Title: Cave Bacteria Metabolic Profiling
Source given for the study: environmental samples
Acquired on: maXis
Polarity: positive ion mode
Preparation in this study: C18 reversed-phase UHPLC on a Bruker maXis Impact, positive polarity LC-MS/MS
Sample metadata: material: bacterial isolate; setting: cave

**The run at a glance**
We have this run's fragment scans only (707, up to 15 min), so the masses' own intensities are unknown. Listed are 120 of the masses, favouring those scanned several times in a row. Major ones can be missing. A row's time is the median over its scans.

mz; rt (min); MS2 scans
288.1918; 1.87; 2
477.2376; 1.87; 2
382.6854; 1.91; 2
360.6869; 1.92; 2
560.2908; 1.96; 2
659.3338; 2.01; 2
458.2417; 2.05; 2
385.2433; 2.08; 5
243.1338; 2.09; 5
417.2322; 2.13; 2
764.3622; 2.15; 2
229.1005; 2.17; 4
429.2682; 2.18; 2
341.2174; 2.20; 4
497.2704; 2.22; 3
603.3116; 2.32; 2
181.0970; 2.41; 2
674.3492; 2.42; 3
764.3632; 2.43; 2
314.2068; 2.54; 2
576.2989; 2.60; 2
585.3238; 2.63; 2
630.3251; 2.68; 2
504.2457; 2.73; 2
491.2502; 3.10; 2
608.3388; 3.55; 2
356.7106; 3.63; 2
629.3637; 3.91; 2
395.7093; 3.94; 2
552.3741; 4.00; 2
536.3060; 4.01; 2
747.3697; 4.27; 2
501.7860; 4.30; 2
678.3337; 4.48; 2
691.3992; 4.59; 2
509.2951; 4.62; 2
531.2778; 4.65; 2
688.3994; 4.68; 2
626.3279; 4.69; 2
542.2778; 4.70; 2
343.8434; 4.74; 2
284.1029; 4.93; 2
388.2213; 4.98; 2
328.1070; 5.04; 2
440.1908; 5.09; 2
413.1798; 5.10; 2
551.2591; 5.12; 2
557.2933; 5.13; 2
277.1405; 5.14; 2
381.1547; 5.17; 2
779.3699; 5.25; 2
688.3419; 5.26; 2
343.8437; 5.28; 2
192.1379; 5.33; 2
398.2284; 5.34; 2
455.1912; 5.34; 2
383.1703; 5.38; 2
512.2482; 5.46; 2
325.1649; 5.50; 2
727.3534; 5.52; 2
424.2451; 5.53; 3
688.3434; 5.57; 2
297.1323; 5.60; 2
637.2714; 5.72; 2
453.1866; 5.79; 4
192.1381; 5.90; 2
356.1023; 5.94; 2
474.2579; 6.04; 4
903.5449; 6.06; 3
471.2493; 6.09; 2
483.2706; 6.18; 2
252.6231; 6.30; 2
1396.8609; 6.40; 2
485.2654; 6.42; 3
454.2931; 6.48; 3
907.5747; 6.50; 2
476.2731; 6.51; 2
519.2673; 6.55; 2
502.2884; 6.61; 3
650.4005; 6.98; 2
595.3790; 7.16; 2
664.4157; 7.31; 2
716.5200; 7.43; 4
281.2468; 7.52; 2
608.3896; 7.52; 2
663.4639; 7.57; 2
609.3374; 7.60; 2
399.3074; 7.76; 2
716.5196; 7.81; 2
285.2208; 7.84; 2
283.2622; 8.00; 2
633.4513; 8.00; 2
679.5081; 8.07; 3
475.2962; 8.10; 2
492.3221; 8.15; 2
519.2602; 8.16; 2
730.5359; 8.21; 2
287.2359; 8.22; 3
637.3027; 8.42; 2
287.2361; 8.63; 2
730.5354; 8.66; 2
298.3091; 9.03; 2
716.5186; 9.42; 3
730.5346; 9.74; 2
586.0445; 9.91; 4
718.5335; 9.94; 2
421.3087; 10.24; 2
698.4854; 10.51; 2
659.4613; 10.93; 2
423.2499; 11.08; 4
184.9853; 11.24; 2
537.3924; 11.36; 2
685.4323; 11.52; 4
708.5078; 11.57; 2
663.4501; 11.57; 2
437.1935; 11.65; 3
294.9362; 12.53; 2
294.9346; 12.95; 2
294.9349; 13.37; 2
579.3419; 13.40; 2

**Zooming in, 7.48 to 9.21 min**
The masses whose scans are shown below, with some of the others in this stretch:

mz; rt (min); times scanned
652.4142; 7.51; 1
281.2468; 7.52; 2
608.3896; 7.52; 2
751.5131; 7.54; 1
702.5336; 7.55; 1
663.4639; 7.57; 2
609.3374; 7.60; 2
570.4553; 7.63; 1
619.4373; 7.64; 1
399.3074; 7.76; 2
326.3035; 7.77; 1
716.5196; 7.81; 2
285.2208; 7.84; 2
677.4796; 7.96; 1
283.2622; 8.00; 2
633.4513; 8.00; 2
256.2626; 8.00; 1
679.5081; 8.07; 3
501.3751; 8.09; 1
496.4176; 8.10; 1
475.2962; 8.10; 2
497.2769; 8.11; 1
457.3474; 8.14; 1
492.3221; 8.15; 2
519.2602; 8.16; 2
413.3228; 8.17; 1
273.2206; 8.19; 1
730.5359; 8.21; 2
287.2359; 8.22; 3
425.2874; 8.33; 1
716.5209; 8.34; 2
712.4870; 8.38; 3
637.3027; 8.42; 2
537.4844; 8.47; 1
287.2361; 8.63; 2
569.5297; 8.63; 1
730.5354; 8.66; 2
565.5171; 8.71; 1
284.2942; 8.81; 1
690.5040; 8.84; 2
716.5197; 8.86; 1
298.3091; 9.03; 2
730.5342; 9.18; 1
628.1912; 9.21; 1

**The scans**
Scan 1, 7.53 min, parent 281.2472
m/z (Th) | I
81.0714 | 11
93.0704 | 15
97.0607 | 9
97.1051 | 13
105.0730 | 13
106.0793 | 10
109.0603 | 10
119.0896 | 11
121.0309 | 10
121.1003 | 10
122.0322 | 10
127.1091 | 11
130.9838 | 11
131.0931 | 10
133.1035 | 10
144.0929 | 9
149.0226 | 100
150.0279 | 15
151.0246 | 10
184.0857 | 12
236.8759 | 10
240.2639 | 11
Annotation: Tentative composition C18H33O2+. A better scan would help confirm this. Much of the strong signal is not assigned to this ion.

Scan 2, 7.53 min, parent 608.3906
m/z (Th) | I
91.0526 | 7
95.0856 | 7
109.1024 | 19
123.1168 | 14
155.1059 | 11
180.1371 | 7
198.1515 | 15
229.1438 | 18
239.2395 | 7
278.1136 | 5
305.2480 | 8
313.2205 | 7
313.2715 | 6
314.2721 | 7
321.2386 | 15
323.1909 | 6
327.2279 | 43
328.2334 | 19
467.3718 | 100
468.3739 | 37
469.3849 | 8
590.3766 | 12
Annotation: Likely the lipid PE 25:1;O (C30H58NO9P, [M+H]+).
Annotated peaks: 91.0526: C7H7+; 95.0856: C7H11+; 109.1024: C8H13+; 123.1168: C9H15+; 155.1059: C9H15O2+; 180.1371: C11H18NO+; 229.1438: C12H21O4+; 239.2395: C16H31O+; 278.1136: C11H21NO5P+; 305.2480: C20H33O2+; 313.2715: C19H37O3+; 314.2721: C18H36NO3+; 327.2279: C15H36O5P+; 467.3718: C28H51O5+; 590.3766: C30H57NO8P+ (H2O lost)

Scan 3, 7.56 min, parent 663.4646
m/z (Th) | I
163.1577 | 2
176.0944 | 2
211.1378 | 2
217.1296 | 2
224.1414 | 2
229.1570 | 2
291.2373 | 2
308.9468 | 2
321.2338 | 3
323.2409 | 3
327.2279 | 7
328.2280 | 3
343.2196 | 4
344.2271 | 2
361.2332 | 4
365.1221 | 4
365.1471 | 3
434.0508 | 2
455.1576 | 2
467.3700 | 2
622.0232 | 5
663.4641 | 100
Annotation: Tentative composition C33H68NaO11+. This ion alone may not settle the call.

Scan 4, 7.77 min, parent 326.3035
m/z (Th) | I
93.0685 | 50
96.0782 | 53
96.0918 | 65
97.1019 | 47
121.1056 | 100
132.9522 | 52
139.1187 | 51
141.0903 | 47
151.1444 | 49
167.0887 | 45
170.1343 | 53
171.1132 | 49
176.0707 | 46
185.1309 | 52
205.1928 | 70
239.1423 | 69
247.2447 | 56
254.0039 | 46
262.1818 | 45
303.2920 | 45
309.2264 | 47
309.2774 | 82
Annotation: Ion formula C20H40NO2+; adduct and structure open. A better scan would help confirm this. Much of the strong signal is not assigned to this ion.

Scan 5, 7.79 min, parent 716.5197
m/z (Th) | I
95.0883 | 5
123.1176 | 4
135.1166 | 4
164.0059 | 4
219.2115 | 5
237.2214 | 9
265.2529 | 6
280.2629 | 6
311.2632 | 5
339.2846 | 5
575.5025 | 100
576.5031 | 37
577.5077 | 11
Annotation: Fragments are those of a phosphatidylethanolamine. Mass fits PE 34:2, C39H74NO8P, as [M+H]+. Sum composition; the individual chains are not resolved.
Annotated peaks: 123.1176: C9H15+; 135.1166: C10H15+; 219.2115: C16H27+; 237.2214: C16H29O+; 265.2529: C18H33O+; 280.2629: C18H34NO+; 575.5025: C37H67O4+

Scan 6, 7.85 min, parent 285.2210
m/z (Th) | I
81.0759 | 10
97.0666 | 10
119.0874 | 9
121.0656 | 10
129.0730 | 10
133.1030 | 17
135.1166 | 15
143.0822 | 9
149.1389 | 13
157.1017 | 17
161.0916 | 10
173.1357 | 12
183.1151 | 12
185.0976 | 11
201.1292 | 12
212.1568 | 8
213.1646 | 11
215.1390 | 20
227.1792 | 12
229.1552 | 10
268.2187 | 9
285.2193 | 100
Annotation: Tentative composition C20H29O+.

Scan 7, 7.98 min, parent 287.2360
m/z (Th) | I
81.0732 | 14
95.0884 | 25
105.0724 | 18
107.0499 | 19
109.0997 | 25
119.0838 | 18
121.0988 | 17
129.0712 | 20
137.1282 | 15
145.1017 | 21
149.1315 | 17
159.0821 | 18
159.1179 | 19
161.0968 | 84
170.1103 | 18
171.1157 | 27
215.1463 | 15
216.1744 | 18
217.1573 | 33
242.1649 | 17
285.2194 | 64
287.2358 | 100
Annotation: Ion formula C20H31O+; adduct and structure open.
Annotated peaks: 107.0499: C7H7O+; 109.0997: C8H13+; 119.0838: C9H11+; 129.0712: C10H9+; 145.1017: C11H13+; 149.1315: C11H17+; 159.0821: C11H11O+; 159.1179: C12H15+; 161.0968: C11H13O+; 171.1157: C13H15+; 217.1573: C15H21O+ (C5H10 lost); 287.2358: C20H31O+ precursor

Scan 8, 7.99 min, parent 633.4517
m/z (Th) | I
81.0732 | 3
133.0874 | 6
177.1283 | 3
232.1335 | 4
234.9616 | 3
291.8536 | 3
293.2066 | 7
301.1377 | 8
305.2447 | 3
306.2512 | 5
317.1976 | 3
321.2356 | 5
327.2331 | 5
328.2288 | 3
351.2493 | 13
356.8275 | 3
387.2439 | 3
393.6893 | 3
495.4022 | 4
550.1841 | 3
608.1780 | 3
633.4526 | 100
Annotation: Tentative composition C34H66O8P+. This ion alone may not settle the call.
Annotated peaks: 177.1283: C12H17O+; 305.2447: C20H33O2+; 351.2493: C21H35O4+; 633.4526: C34H66O8P+ precursor

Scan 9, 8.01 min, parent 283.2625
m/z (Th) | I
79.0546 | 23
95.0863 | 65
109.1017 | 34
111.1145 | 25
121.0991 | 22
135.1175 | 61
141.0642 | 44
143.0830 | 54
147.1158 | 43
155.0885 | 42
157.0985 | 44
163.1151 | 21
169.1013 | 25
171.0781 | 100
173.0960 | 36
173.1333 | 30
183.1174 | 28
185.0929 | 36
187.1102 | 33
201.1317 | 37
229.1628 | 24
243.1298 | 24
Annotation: Tentative composition C18H35O2+. Much of the strong signal is not assigned to this ion.

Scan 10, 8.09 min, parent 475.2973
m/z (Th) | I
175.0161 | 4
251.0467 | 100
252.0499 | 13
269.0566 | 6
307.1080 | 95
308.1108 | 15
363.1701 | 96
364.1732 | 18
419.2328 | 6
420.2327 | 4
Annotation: Likely formula C28H43O4P ([M+H]+, ion C28H44O4P+).
Annotated peaks: 307.1080: C16H20O4P+; 363.1701: C20H28O4P+; 419.2328: C24H36O4P+ (C4H8 lost)

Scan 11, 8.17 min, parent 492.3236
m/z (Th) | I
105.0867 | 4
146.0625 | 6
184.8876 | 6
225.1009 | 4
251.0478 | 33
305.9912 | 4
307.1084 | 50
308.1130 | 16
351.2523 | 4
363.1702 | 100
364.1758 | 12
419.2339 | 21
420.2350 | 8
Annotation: Appears at about the same time as scan 10, and the two masses fit one molecule, C28H43O4P, as [M+H]+ there and [M+NH4]+ here. Tentatively bis(2,4-ditert-butylphenyl) hydrogen phosphate, CC(C)(C)c1ccc(OP(=O)(O)Oc2ccc(C(C)(C)C)cc2C(C)(C)C)c(C(C)(C)C)c1 (C28H43O4P, [M+NH4]+). Class: Organic phosphoric acids and derivatives.
Candidates for C28H43O4P [M+NH4]+, with the chance of each: 60% bis(2,4-ditert-butylphenyl) hydrogen phosphate, CC(C)(C)c1ccc(OP(=O)(O)Oc2ccc(C(C)(C)C)cc2C(C)(C)C)c(C(C)(C)C)c1; 4% bis(2,6-ditert-butylphenyl) hydrogen phosphate, CC(C)(C)c1cccc(C(C)(C)C)c1OP(=O)(O)Oc1c(C(C)(C)C)cccc1C(C)(C)C; 3% bis(3,5-ditert-butylphenyl) hydrogen phosphate, CC(C)(C)c1cc(OP(=O)(O)Oc2cc(C(C)(C)C)cc(C(C)(C)C)c2)cc(C(C)(C)C)c1; 33% something else
Annotated peaks: 307.1084: C16H20O4P+; 363.1702: C20H28O4P+; 419.2339: C24H36O4P+ (C4H11N lost)

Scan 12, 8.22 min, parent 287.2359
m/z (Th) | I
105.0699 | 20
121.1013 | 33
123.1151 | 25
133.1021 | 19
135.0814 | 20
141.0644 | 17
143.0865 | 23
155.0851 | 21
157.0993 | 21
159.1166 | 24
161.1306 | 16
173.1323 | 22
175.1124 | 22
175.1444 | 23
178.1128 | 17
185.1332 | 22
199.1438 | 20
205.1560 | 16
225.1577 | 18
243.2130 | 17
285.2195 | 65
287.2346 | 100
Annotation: Tentative composition C20H31O+.
Candidates for C20H30O [M+H]+, with the chance of each: 6% Abietal, CC(C)C1=CC2=CCC3C(C)(C=O)CCCC3(C)C2CC1; 4% CC1=CCCC(C)=CC2C(CC(=O)C(C)=CCC1)C2(C)C; 90% something else
Annotated peaks: 105.0699: C8H9+; 121.1013: C9H13+; 123.1151: C9H15+; 133.1021: C10H13+; 135.0814: C9H11O+; 143.0865: C11H11+; 155.0851: C12H11+; 159.1166: C12H15+; 173.1323: C13H17+; 175.1124: C12H15O+; 185.1332: C14H17+; 243.2130: C18H27+ (C2H4O lost); 287.2346: C20H31O+ precursor

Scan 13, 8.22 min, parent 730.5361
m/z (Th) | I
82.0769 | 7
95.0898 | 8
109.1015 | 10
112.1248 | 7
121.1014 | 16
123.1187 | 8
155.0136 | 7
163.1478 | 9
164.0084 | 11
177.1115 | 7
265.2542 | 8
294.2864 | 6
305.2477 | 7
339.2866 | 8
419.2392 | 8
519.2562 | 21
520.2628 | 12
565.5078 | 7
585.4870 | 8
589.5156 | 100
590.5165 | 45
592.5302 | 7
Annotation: Fragments are those of a phosphatidylethanolamine. Mass fits PE 35:2, C40H76NO8P, as [M+H]+.
Annotated peaks: 109.1015: C8H13+; 121.1014: C9H13+; 123.1187: C9H15+; 163.1478: C12H19+; 265.2542: C18H33O+; 305.2477: C20H33O2+; 339.2866: C21H39O3+; 585.4870: C38H65O4+; 589.5156: C38H69O4+; 592.5302: C37H70NO4+

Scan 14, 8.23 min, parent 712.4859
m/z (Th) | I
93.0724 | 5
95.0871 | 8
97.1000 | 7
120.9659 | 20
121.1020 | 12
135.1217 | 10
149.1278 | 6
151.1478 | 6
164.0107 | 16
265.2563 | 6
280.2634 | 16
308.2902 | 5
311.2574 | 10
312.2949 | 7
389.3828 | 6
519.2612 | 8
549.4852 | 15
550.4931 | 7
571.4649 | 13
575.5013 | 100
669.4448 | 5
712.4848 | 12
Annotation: Likely the lipid PE 34:4 (C39H70NO8P, [M+H]+).
Annotated peaks: 95.0871: C7H11+; 97.1000: C7H13+; 121.1020: C9H13+; 151.1478: C11H19+; 164.0107: C4H7NO4P+; 280.2634: C18H34NO+; 311.2574: C19H35O3+; 389.3828: C27H49O+; 669.4448: C37H66O8P+ (C2H5N lost); 712.4848: C39H71NO8P+ precursor

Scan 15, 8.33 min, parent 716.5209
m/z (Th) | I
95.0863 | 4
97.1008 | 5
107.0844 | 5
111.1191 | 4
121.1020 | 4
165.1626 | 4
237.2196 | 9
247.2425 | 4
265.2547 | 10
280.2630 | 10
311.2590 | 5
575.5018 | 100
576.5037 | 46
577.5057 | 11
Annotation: [M+H]+ of PE 34:2, C39H74NO8P (rule-based lipid annotation).
Annotated peaks: 95.0863: C7H11+; 97.1008: C7H13+; 107.0844: C8H11+; 121.1020: C9H13+; 165.1626: C12H21+; 237.2196: C16H29O+; 247.2425: C18H31+; 265.2547: C18H33O+; 280.2630: C18H34NO+; 311.2590: C19H35O3+; 575.5018: C37H67O4+

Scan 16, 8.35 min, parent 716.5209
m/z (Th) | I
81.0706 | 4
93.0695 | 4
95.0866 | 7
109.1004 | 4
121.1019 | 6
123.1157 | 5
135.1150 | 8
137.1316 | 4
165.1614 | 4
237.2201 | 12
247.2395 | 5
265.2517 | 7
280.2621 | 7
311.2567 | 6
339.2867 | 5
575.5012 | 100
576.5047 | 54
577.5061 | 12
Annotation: [M+H]+ of PE 34:2, C39H74NO8P (rule-based lipid annotation).
Annotated peaks: 81.0706: C6H9+; 93.0695: C7H9+; 95.0866: C7H11+; 109.1004: C8H13+; 121.1019: C9H13+; 123.1157: C9H15+; 137.1316: C10H17+; 237.2201: C16H29O+; 247.2395: C18H31+; 265.2517: C18H33O+; 280.2621: C18H34NO+; 311.2567: C19H35O3+; 339.2867: C21H39O3+; 575.5012: C37H67O4+

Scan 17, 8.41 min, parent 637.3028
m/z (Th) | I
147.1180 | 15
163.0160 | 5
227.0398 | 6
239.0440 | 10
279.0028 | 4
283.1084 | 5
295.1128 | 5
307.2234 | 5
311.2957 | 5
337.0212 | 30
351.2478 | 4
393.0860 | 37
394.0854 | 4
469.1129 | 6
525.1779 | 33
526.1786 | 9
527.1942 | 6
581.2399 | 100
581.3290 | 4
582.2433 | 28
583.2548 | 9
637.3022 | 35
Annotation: Tentative composition C33H51O8P2+.
Candidates for C33H50O8P2 [M+H]+, with the chance of each: 47% CC(C)(C)c1ccc(OP2(=O)OCC3(CO2)COP(=O)(Oc2ccc(C(C)(C)C)cc2C(C)(C)C)OC3)c(C(C)(C)C)c1; 53% something else
Annotated peaks: 147.1180: C11H15+; 163.0160: C5H8O4P+; 239.0440: C4H17O7P2+; 283.1084: C14H20O4P+; 307.2234: C19H31O3+; 311.2957: C20H39O2+; 393.0860: C15H23O8P2+; 469.1129: C21H27O8P2+; 525.1779: C25H35O8P2+; 527.1942: C25H37O8P2+; 581.2399: C29H43O8P2+ (C4H8 lost); 583.2548: C29H45O8P2+ (C4H6 lost); 637.3022: C33H51O8P2+ precursor

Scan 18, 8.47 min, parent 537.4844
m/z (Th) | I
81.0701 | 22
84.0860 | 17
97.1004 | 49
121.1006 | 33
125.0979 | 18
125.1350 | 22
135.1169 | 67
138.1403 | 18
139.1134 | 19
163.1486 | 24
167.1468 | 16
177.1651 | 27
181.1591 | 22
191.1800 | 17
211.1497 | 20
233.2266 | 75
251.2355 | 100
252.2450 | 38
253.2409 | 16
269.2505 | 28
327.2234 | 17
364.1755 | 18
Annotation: Small ions: 125.0979 C8H13O+, 97.1004 C7H13+. Ranked ion formulas (unconfirmed): C34H65O4+ 0.42. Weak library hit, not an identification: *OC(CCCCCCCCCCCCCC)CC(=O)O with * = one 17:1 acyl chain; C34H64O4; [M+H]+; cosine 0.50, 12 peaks.

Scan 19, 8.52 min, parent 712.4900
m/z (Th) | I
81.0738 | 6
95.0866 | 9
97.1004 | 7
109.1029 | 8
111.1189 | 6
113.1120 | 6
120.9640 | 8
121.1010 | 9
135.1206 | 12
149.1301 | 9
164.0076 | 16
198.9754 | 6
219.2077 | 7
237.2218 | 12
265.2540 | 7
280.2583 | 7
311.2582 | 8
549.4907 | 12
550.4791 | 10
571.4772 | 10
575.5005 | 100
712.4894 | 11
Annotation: Likely formula C37H72NO8P ([M+Na]+, ion C37H72NNaO8P+). Class: Glycerophospholipids.
Annotated peaks: 95.0866: C7H11+; 97.1004: C7H13+; 109.1029: C8H13+; 121.1010: C9H13+; 164.0076: C2H8NNaO4P+; 198.9754: C5H5NaO5P+; 265.2540: C18H33O+; 280.2583: C16H35NNaO+; 571.4772: C32H69NaO4P+; 575.5005: C35H68NaO4+; 712.4894: C37H72NNaO8P+ precursor

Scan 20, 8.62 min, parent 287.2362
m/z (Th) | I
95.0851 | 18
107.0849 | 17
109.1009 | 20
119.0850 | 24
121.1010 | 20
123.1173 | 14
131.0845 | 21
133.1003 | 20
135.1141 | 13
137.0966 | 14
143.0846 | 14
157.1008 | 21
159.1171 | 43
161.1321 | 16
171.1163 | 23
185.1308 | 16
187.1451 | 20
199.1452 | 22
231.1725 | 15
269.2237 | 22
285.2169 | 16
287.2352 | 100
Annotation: Ion formula C20H31O+; adduct and structure open.
Annotated peaks: 95.0851: C7H11+; 107.0849: C8H11+; 109.1009: C8H13+; 119.0850: C9H11+; 121.1010: C9H13+; 123.1173: C9H15+; 131.0845: C10H11+; 133.1003: C10H13+; 137.0966: C9H13O+; 143.0846: C11H11+; 157.1008: C12H13+; 159.1171: C12H15+; 161.1321: C12H17+; 171.1163: C13H15+; 185.1308: C14H17+; 231.1725: C16H23O+ (C4H8 lost); 269.2237: C20H29+ (H2O lost); 287.2352: C20H31O+ precursor

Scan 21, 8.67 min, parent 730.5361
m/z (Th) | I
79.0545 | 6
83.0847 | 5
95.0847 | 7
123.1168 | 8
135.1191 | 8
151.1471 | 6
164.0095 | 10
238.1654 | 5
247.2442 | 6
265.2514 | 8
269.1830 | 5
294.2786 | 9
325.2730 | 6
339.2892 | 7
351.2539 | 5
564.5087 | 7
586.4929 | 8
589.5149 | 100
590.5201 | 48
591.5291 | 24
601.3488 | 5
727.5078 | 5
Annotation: Level 3: PE 35:2 | C40H76NO8P | [M+H]+.
Annotated peaks: 79.0545: C6H7+; 83.0847: C6H11+; 95.0847: C7H11+; 123.1168: C9H15+; 151.1471: C11H19+; 164.0095: C4H7NO4P+; 238.1654: C10H24NO5+; 247.2442: C18H31+; 265.2514: C18H33O+; 294.2786: C19H36NO+; 325.2730: C20H37O3+; 339.2892: C21H39O3+; 351.2539: C21H35O4+; 586.4929: C34H69NO4P+

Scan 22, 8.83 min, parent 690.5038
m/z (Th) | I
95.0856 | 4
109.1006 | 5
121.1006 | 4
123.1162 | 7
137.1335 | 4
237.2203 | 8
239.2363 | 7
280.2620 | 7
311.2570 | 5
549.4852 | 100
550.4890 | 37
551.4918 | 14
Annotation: Lipid: PE 32:1 (C37H72NO8P, [M+H]+).
Annotated peaks: 95.0856: C7H11+; 109.1006: C8H13+; 121.1006: C9H13+; 123.1162: C9H15+; 137.1335: C10H17+; 237.2203: C16H29O+; 239.2363: C16H31O+; 280.2620: C18H34NO+; 311.2570: C19H35O3+; 549.4852: C35H65O4+

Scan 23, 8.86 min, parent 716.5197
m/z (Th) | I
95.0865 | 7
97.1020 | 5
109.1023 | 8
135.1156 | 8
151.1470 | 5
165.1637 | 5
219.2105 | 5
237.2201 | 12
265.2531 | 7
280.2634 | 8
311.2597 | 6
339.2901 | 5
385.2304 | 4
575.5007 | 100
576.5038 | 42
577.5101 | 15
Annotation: PE 34:2, C39H74NO8P, [M+H]+; phosphatidylethanolamine by its class-specific fragments.
Annotated peaks: 95.0865: C7H11+; 97.1020: C7H13+; 109.1023: C8H13+; 135.1156: C10H15+; 151.1470: C11H19+; 165.1637: C12H21+; 219.2105: C16H27+; 237.2201: C16H29O+; 265.2531: C18H33O+; 280.2634: C18H34NO+; 311.2597: C19H35O3+; 339.2901: C21H39O3+; 575.5007: C37H67O4+

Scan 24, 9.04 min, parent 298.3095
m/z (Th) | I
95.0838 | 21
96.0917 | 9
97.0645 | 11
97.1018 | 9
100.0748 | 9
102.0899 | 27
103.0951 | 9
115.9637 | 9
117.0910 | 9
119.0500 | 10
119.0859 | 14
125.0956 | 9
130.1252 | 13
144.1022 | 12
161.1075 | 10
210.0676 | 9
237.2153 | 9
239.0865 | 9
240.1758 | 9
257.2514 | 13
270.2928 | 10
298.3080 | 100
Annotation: Tentative composition C19H40NO+.

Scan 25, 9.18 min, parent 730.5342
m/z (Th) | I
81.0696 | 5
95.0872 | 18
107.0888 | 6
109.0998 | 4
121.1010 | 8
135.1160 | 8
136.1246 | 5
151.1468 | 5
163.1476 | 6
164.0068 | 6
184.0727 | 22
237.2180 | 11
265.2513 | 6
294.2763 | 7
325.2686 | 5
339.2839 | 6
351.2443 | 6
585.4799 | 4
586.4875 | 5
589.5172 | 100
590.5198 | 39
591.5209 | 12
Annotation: Ion formula C40H77NO8P+; adduct and structure open. Class: Glycerophospholipids.
Annotated peaks: 81.0696: C6H9+; 95.0872: C7H11+; 109.0998: C8H13+; 121.1010: C9H13+; 135.1160: C10H15+; 151.1468: C11H19+; 163.1476: C12H19+; 184.0727: C5H15NO4P+; 265.2513: C18H33O+; 294.2763: C19H36NO+; 589.5172: C38H69O4+

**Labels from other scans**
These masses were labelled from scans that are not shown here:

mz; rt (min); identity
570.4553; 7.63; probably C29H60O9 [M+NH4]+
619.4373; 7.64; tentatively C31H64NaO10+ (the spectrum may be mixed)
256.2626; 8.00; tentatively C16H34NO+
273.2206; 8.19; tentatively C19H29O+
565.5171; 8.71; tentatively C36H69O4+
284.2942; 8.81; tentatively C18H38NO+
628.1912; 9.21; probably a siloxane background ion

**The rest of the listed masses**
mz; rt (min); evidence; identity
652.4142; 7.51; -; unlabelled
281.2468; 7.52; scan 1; tentatively C18H33O2+ (the spectrum may be mixed)
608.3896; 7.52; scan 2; likely PE 25:1;O, C30H58NO9P [M+H]+
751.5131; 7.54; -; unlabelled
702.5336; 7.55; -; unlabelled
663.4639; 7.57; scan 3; tentatively C33H68NaO11+
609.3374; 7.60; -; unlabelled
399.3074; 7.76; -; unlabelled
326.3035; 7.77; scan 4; probably C20H40NO2+ (the spectrum may be mixed)
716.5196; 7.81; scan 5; PE 34:2, C39H74NO8P [M+H]+
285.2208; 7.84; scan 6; tentatively C20H29O+
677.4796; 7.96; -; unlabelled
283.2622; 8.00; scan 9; tentatively C18H35O2+ (the spectrum may be mixed)
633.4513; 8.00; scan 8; tentatively C34H66O8P+
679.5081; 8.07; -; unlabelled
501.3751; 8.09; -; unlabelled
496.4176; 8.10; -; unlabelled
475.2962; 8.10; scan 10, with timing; probably [M+H]+ of the molecule that gives 492.3221 (C28H43O4P), usually a lab contaminant
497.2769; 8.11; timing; probably [M+Na]+ of the molecule that gives 492.3221 (C28H43O4P), usually a lab contaminant
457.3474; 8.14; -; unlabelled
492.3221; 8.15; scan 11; tentatively bis(2,4-ditert-butylphenyl) hydrogen phosphate, C28H43O4P [M+NH4]+, usually a lab contaminant
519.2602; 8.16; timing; probably [M+2Na-H]+ of the molecule that gives 492.3221 (C28H43O4P), usually a lab contaminant
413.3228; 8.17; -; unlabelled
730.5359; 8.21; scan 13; PE 35:2, C40H76NO8P [M+H]+
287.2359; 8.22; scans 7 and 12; C20H31O+
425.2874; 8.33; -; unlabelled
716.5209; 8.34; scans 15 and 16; PE 34:2, C39H74NO8P [M+H]+
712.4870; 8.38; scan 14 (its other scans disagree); likely PE 34:4, C39H70NO8P [M+H]+
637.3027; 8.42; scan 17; tentatively C33H51O8P2+
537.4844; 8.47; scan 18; unlabelled
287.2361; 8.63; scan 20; C20H31O+
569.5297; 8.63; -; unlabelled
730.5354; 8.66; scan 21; PE 35:2, C40H76NO8P [M+H]+
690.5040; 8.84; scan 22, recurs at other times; PE 32:1, C37H72NO8P [M+H]+ (perhaps background, or a peak's tail)
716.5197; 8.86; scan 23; PE 34:2, C39H74NO8P [M+H]+
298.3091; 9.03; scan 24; tentatively C19H40NO+
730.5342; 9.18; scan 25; C40H77NO8P+

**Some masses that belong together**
- At 8.15 min, 4 masses probably come from one molecule, tentatively bis(2,4-ditert-butylphenyl) hydrogen phosphate (C28H43O4P), usually a lab contaminant: 492.3221 [M+NH4]+, 475.2962 [M+H]+, 497.2769 [M+Na]+ and 519.2602 [M+2Na-H]+.